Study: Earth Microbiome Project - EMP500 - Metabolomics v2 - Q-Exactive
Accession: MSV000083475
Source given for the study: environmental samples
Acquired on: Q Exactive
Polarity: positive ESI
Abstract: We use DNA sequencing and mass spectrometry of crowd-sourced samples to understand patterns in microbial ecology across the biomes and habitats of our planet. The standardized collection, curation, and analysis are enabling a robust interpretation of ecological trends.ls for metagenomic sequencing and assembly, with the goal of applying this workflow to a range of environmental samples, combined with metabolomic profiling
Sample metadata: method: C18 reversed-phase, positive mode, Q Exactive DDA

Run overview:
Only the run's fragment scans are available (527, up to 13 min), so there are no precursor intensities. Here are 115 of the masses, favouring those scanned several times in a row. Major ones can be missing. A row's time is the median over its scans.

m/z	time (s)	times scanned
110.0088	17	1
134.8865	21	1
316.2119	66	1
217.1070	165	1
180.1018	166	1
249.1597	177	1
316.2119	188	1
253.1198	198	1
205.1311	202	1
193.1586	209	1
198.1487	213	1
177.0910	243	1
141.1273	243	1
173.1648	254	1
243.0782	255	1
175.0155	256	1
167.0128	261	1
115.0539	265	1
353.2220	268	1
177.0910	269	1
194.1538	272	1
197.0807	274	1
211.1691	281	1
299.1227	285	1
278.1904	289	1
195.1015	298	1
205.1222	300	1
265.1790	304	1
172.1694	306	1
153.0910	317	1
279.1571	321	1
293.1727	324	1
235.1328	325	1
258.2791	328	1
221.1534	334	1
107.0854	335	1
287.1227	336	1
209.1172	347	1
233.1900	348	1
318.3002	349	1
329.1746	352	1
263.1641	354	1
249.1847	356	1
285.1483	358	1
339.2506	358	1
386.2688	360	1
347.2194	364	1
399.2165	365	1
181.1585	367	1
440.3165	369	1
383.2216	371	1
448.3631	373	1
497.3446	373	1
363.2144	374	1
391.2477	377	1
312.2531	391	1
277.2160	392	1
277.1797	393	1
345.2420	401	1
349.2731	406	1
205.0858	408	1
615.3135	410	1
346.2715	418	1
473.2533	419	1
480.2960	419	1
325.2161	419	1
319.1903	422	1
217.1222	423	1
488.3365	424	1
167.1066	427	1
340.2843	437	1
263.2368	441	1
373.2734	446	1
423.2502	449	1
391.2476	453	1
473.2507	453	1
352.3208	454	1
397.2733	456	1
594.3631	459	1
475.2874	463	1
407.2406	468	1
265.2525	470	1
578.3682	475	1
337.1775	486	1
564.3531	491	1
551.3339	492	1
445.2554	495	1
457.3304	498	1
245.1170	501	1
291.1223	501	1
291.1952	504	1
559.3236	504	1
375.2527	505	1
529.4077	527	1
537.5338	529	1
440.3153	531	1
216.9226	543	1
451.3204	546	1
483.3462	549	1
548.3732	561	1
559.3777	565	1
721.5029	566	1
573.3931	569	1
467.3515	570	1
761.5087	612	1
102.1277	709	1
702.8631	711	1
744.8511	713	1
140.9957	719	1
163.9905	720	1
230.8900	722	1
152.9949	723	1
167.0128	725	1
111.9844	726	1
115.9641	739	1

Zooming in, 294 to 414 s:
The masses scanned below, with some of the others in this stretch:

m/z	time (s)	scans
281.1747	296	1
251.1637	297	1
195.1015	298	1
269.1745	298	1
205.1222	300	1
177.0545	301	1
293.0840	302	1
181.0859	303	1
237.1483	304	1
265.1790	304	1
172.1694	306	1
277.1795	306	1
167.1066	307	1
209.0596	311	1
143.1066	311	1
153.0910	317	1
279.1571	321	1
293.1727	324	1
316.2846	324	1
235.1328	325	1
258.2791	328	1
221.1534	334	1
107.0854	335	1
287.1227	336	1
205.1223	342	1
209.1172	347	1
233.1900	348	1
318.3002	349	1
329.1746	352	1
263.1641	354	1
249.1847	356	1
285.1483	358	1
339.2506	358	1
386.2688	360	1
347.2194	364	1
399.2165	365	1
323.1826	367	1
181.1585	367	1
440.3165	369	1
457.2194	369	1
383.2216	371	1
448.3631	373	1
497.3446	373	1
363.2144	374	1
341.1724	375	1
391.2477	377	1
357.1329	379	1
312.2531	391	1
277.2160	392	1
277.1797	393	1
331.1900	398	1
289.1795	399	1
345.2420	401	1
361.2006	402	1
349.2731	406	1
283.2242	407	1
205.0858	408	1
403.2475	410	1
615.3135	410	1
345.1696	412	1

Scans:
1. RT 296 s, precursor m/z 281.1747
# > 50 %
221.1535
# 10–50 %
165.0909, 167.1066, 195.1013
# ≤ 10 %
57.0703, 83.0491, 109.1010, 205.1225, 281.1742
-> Ion C16H25O4+, likely [M+H]+ of C16H24O4; structure open.
Peak formulas, by exact mass:
- 281.1742: C16H25O4+ precursor
- 221.1535: C14H21O2+
- 205.1225: C13H17O2+
- 195.1013: C11H15O3+
- 167.1066: C10H15O2+
- 165.0909: C10H13O2+
- 109.1010: C8H13+
- 83.0491: C5H7O+
- 57.0703: C4H9+

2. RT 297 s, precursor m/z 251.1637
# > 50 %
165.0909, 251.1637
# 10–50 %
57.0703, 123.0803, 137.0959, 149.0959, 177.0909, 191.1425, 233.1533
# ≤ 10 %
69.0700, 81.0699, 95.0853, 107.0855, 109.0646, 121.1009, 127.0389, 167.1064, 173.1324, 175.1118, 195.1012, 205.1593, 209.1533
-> The ion is C15H23O3+.
Peak formulas, by exact mass:
- 251.1637: C15H23O3+ precursor
- 233.1533: C15H21O2+
- 209.1533: C13H21O2+
- 205.1593: C14H21O+
- 195.1012: C11H15O3+
- 191.1425: C13H19O+
- 177.0909: C11H13O2+
- 175.1118: C12H15O+
- 173.1324: C13H17+
- 167.1064: C10H15O2+
- 165.0909: C10H13O2+
- 149.0959: C10H13O+
- 137.0959: C9H13O+
- 127.0389: C6H7O3+
- 123.0803: C8H11O+
- 121.1009: C9H13+
- 109.0646: C7H9O+
- 107.0855: C8H11+
- 95.0853: C7H11+
- 81.0699: C6H9+
- 69.0700: C5H9+
- 57.0703: C4H9+

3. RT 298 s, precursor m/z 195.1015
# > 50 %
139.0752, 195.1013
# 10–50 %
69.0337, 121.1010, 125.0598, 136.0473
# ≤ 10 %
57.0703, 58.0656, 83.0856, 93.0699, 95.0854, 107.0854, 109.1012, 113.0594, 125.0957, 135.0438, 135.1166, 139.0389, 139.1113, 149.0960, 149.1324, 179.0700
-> The ion is C11H15O3+.
Peak formulas, by exact mass:
- 195.1013: C11H15O3+ precursor
- 179.0700: C10H11O3+
- 149.0960: C10H13O+
- 139.1113: C9H15O+
- 139.0752: C8H11O2+
- 139.0389: C7H7O3+
- 135.0438: C8H7O2+
- 125.0957: C8H13O+
- 125.0598: C7H9O2+
- 121.1010: C9H13+
- 113.0594: C6H9O2+
- 109.1012: C8H13+
- 107.0854: C8H11+
- 95.0854: C7H11+
- 93.0699: C7H9+
- 83.0856: C6H11+
- 69.0337: C4H5O+
- 57.0703: C4H9+

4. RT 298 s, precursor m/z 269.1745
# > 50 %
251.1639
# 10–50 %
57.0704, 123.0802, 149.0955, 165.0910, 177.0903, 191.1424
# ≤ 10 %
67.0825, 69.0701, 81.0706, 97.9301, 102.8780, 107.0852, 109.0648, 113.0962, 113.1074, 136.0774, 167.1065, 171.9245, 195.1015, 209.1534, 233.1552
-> Ion C15H25O4+, likely [M+H]+ of C15H24O4; structure open.
Peak formulas, by exact mass:
- 251.1639: C15H23O3+
- 209.1534: C13H21O2+
- 195.1015: C11H15O3+
- 191.1424: C13H19O+
- 167.1065: C10H15O2+
- 165.0910: C10H13O2+
- 149.0955: C10H13O+
- 123.0802: C8H11O+
- 113.0962: C7H13O+
- 109.0648: C7H9O+
- 107.0852: C8H11+
- 81.0706: C6H9+
- 69.0701: C5H9+
- 57.0704: C4H9+
Possible structures for C15H24O4 [M+H]+ (probability):
- Cheimonophyllon E, C=C1C(C(=O)CC(C)C)OC2C1CCC(C)(O)C2O, p=20%
- CCC(C)C(=O)C1C(=O)C(C)(C)C(=O)C(C)(C)C1O, p=9%
- something else, p=71%

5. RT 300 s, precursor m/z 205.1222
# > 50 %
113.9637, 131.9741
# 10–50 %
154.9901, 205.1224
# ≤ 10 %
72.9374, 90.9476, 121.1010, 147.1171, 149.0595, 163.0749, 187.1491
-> Likely inorganic or metal-containing ion.

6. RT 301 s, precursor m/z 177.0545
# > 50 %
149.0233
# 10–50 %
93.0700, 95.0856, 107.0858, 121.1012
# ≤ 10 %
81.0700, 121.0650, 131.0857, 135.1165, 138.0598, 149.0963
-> The ion is C10H9O3+.
Peak formulas, by exact mass:
- 149.0233: C8H5O3+
- 121.0650: C8H9O+
- 93.0700: C7H9+
Possible structures for C10H10O4 [M+H-H2O]+ (probability):
- Monoethyl phthalate, CCOC(=O)c1ccccc1C(=O)O, p=19%
- something else, p=81%

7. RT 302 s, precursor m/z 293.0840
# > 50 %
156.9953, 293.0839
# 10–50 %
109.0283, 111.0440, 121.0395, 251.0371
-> [M+H]+ of C15H16O4S: 4-((4-Isopropoxyphenyl)sulfonyl)phenol, CC(C)Oc1ccc(S(=O)(=O)c2ccc(O)cc2)cc1. Likely class: Benzene and substituted derivatives.
Peak formulas, by exact mass:
- 293.0839: C15H17O4S+ precursor
- 251.0371: C12H11O4S+
- 156.9953: C6H5O3S+
- 111.0440: C6H7O2+
- 109.0283: C6H5O2+
Possible structures for C15H16O4S [M+H]+ (probability):
- 4-((4-Isopropoxyphenyl)sulfonyl)phenol, CC(C)Oc1ccc(S(=O)(=O)c2ccc(O)cc2)cc1, p=91%
- something else, p=9%

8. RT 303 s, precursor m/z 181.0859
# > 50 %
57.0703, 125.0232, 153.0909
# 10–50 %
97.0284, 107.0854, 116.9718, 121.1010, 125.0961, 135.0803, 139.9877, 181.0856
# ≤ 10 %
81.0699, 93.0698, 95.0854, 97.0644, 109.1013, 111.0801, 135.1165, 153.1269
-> The ion is C10H13O3+.
Peak formulas, by exact mass:
- 181.0856: C10H13O3+ precursor
- 153.0909: C9H13O2+
- 135.0803: C9H11O+
- 125.0961: C8H13O+
- 125.0232: C6H5O3+
- 111.0801: C7H11O+
- 109.1013: C8H13+
- 107.0854: C8H11+
- 97.0644: C6H9O+
- 97.0284: C5H5O2+
- 95.0854: C7H11+
- 93.0698: C7H9+
- 81.0699: C6H9+
- 57.0703: C4H9+

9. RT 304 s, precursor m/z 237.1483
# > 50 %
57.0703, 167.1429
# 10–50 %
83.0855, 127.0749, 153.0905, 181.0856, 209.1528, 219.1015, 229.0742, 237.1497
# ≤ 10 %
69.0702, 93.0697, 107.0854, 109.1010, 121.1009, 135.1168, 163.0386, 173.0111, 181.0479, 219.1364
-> The ion is C14H21O3+.
Peak formulas, by exact mass:
- 237.1497: C14H21O3+ precursor
- 209.1528: C13H21O2+
- 181.0856: C10H13O3+
- 167.1429: C11H19O+
- 153.0905: C9H13O2+
- 135.1168: C10H15+
- 127.0749: C7H11O2+
- 121.1009: C9H13+
- 109.1010: C8H13+
- 107.0854: C8H11+
- 93.0697: C7H9+
- 83.0855: C6H11+
- 69.0702: C5H9+
- 57.0703: C4H9+
Possible structures for C14H20O3 [M+H]+ (probability):
- 3,5-ditert-butyloxepine-2,7-dione, CC(C)(C)c1cc(C(C)(C)C)c(=O)oc(=O)c1, p=6%
- Ceratenolone, CCC(C)C1=CC(=O)C(C)(CC)C(=O)C1=CO, p=6%
- something else, p=88%

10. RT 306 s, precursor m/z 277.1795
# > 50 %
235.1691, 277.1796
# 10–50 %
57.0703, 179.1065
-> The ion is C17H25O3+.
Peak formulas, by exact mass:
- 277.1796: C17H25O3+ precursor
- 235.1691: C15H23O2+
- 179.1065: C11H15O2+
- 57.0703: C4H9+

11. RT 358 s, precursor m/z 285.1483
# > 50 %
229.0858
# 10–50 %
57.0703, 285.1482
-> Ion C18H21O3+, likely [M+H]+ of C18H20O3; structure open.
Peak formulas, by exact mass:
- 285.1482: C18H21O3+ precursor
- 229.0858: C14H13O3+
- 57.0703: C4H9+

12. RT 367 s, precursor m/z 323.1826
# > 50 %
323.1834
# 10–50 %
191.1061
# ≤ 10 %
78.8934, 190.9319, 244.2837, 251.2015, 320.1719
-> Best ion formula, uncertain: C16H28NaO5+. Another ion of the same compound would help confirm this.

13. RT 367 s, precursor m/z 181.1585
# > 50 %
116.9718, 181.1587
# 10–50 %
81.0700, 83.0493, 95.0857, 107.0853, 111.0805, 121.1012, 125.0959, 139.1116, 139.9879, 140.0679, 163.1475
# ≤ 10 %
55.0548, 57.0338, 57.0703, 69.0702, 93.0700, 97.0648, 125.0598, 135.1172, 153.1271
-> Ion C12H21O+, likely [M+H]+ of C12H20O; structure open.
Peak formulas, by exact mass:
- 181.1587: C12H21O+ precursor
- 163.1475: C12H19+
- 153.1271: C10H17O+
- 139.1116: C9H15O+
- 135.1172: C10H15+
- 125.0959: C8H13O+
- 121.1012: C9H13+
- 111.0805: C7H11O+
- 107.0853: C8H11+
- 97.0648: C6H9O+
- 95.0857: C7H11+
- 93.0700: C7H9+
- 83.0493: C5H7O+
- 81.0700: C6H9+
- 69.0702: C5H9+
- 57.0703: C4H9+
- 57.0338: C3H5O+
- 55.0548: C4H7+

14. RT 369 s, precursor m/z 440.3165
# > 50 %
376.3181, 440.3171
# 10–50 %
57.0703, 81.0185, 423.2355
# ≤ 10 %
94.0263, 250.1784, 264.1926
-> The ion is C28H42NO3+. This scan alone may not settle the call.

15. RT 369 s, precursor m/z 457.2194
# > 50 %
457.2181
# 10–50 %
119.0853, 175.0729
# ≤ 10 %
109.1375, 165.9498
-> Best ion formula, uncertain: C24H34NaO7+.
Peak formulas, by exact mass:
- 457.2181: C24H34NaO7+ precursor
- 175.0729: C9H12NaO2+
- 119.0853: C9H11+

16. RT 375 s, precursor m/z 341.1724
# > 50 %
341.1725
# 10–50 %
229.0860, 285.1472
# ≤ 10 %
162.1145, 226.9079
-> Best ion formula, uncertain: C19H26NaO4+.

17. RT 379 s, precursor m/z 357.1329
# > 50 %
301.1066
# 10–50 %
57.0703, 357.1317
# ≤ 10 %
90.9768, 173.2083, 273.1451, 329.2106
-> Best ion formula, uncertain: C20H21O6+.
Peak formulas, by exact mass:
- 357.1317: C20H21O6+ precursor
- 301.1066: C17H17O5+
- 57.0703: C4H9+

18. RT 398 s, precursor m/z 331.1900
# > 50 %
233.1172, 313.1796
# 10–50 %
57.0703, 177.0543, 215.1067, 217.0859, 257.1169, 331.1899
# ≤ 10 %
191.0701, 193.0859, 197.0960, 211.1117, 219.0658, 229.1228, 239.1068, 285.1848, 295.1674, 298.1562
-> Ion C20H27O4+, likely [M+H]+ of C20H26O4; structure open.
Peak formulas, by exact mass:
- 331.1899: C20H27O4+ precursor
- 313.1796: C20H25O3+
- 285.1848: C19H25O2+
- 257.1169: C16H17O3+
- 233.1172: C14H17O3+
- 229.1228: C15H17O2+
- 219.0658: C12H11O4+
- 217.0859: C13H13O3+
- 215.1067: C14H15O2+
- 211.1117: C15H15O+
- 197.0960: C14H13O+
- 193.0859: C11H13O3+
- 191.0701: C11H11O3+
- 177.0543: C10H9O3+
- 57.0703: C4H9+

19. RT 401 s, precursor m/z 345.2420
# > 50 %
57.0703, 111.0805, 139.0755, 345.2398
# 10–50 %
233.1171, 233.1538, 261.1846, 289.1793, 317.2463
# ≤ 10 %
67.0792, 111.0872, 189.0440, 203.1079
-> Tentative formulas, best first: C22H33O3+, score 0.90. Under C22H33O3+: peaks explained: 317.2463 C21H33O2+, 289.1793 C18H25O3+, 261.1846 C17H25O2+, 233.1538 C15H21O2+, 233.1171 C14H17O3+, 139.0755 C8H11O2+, 111.0805 C7H11O+, 57.0703 C4H9+. Neutral losses: CO to 317.2463, C4H8 to 289.1793.

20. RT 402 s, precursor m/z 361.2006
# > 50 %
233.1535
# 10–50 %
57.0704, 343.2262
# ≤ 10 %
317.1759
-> Best ion formula, uncertain: C21H29O5+.
Peak formulas, by exact mass:
- 233.1535: C15H21O2+
- 57.0704: C4H9+

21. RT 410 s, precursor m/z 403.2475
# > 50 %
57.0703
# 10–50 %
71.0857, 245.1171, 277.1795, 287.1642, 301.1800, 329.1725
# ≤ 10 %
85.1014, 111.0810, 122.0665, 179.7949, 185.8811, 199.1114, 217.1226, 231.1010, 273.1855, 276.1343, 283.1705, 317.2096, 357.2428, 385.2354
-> The ion is C24H35O5+.
Peak formulas, by exact mass:
- 357.2428: C23H33O3+
- 301.1800: C19H25O3+
- 287.1642: C18H23O3+
- 277.1795: C17H25O3+
- 273.1855: C18H25O2+
- 245.1171: C15H17O3+
- 231.1010: C14H15O3+
- 217.1226: C14H17O2+
- 199.1114: C14H15O+
- 111.0810: C7H11O+
- 85.1014: C6H13+
- 71.0857: C5H11+
- 57.0703: C4H9+

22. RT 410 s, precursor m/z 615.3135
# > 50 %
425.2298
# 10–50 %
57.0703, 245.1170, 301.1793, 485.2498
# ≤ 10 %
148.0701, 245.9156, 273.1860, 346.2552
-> Ion C32H48NaO10+, likely [M+Na]+ of C32H48O10; structure open.
Peak formulas, by exact mass:
- 485.2498: C26H38NaO7+
- 425.2298: C24H34NaO5+
- 301.1793: C19H25O3+
- 245.1170: C15H17O3+
- 57.0703: C4H9+

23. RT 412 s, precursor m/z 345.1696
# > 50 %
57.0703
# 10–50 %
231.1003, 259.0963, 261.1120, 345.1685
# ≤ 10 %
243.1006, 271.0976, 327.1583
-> Ion C20H25O5+, likely [M+H]+ of C20H24O5; structure open.
Peak formulas, by exact mass:
- 345.1685: C20H25O5+ precursor
- 327.1583: C20H23O4+
- 261.1120: C15H17O4+
- 259.0963: C15H15O4+
- 243.1006: C15H15O3+
- 57.0703: C4H9+

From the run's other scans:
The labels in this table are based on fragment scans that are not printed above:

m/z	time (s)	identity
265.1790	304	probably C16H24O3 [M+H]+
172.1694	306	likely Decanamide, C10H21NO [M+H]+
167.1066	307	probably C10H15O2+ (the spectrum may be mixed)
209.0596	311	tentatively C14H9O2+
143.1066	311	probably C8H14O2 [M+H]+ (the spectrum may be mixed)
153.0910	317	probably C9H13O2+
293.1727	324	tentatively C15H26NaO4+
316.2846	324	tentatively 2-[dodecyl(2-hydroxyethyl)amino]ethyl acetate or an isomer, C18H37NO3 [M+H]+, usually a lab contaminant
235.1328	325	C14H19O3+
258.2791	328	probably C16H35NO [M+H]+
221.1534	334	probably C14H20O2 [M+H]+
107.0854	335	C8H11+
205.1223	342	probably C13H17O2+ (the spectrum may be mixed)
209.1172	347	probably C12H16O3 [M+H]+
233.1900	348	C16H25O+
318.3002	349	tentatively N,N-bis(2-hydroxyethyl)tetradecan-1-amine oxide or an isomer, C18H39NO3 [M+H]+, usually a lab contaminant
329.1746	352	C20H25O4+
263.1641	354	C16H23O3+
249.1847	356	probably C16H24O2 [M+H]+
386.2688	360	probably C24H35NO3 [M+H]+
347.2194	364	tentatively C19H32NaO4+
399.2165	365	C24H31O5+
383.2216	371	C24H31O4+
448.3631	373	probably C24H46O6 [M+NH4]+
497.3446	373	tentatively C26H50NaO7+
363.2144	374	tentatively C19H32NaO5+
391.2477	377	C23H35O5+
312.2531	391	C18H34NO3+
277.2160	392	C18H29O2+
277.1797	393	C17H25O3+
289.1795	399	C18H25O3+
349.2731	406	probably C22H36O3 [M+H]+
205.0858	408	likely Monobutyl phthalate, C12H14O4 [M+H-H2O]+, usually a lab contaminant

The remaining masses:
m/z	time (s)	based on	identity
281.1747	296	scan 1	probably C16H24O4 [M+H]+
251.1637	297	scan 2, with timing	probably [M+H-H2O]+ of the molecule that gives 269.1745 (C15H24O4)
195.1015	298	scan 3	C11H15O3+
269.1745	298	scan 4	probably C15H24O4 [M+H]+
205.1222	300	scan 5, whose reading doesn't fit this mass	no label
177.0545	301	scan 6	C10H9O3+
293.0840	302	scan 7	4-((4-Isopropoxyphenyl)sulfonyl)phenol, C15H16O4S [M+H]+, usually a lab contaminant
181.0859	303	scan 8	C10H13O3+
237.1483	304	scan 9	C14H21O3+
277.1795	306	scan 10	C17H25O3+
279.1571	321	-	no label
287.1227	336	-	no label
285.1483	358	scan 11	probably C18H20O3 [M+H]+
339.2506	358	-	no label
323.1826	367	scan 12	tentatively C16H28NaO5+
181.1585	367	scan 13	probably C12H20O [M+H]+
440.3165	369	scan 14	probably C28H42NO3+
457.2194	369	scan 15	tentatively C24H34NaO7+
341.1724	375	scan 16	tentatively C19H26NaO4+
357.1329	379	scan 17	tentatively C20H21O6+
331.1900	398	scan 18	probably C20H26O4 [M+H]+
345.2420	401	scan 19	no label
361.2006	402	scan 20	tentatively C21H29O5+
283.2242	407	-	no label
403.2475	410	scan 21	C24H35O5+
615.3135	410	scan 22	probably C32H48O10 [M+Na]+
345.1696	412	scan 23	probably C20H24O5 [M+H]+

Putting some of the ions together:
- At 298 s, 2 masses probably come from one molecule, C15H24O4: 269.1745 [M+H]+ and 251.1637 [M+H-H2O]+.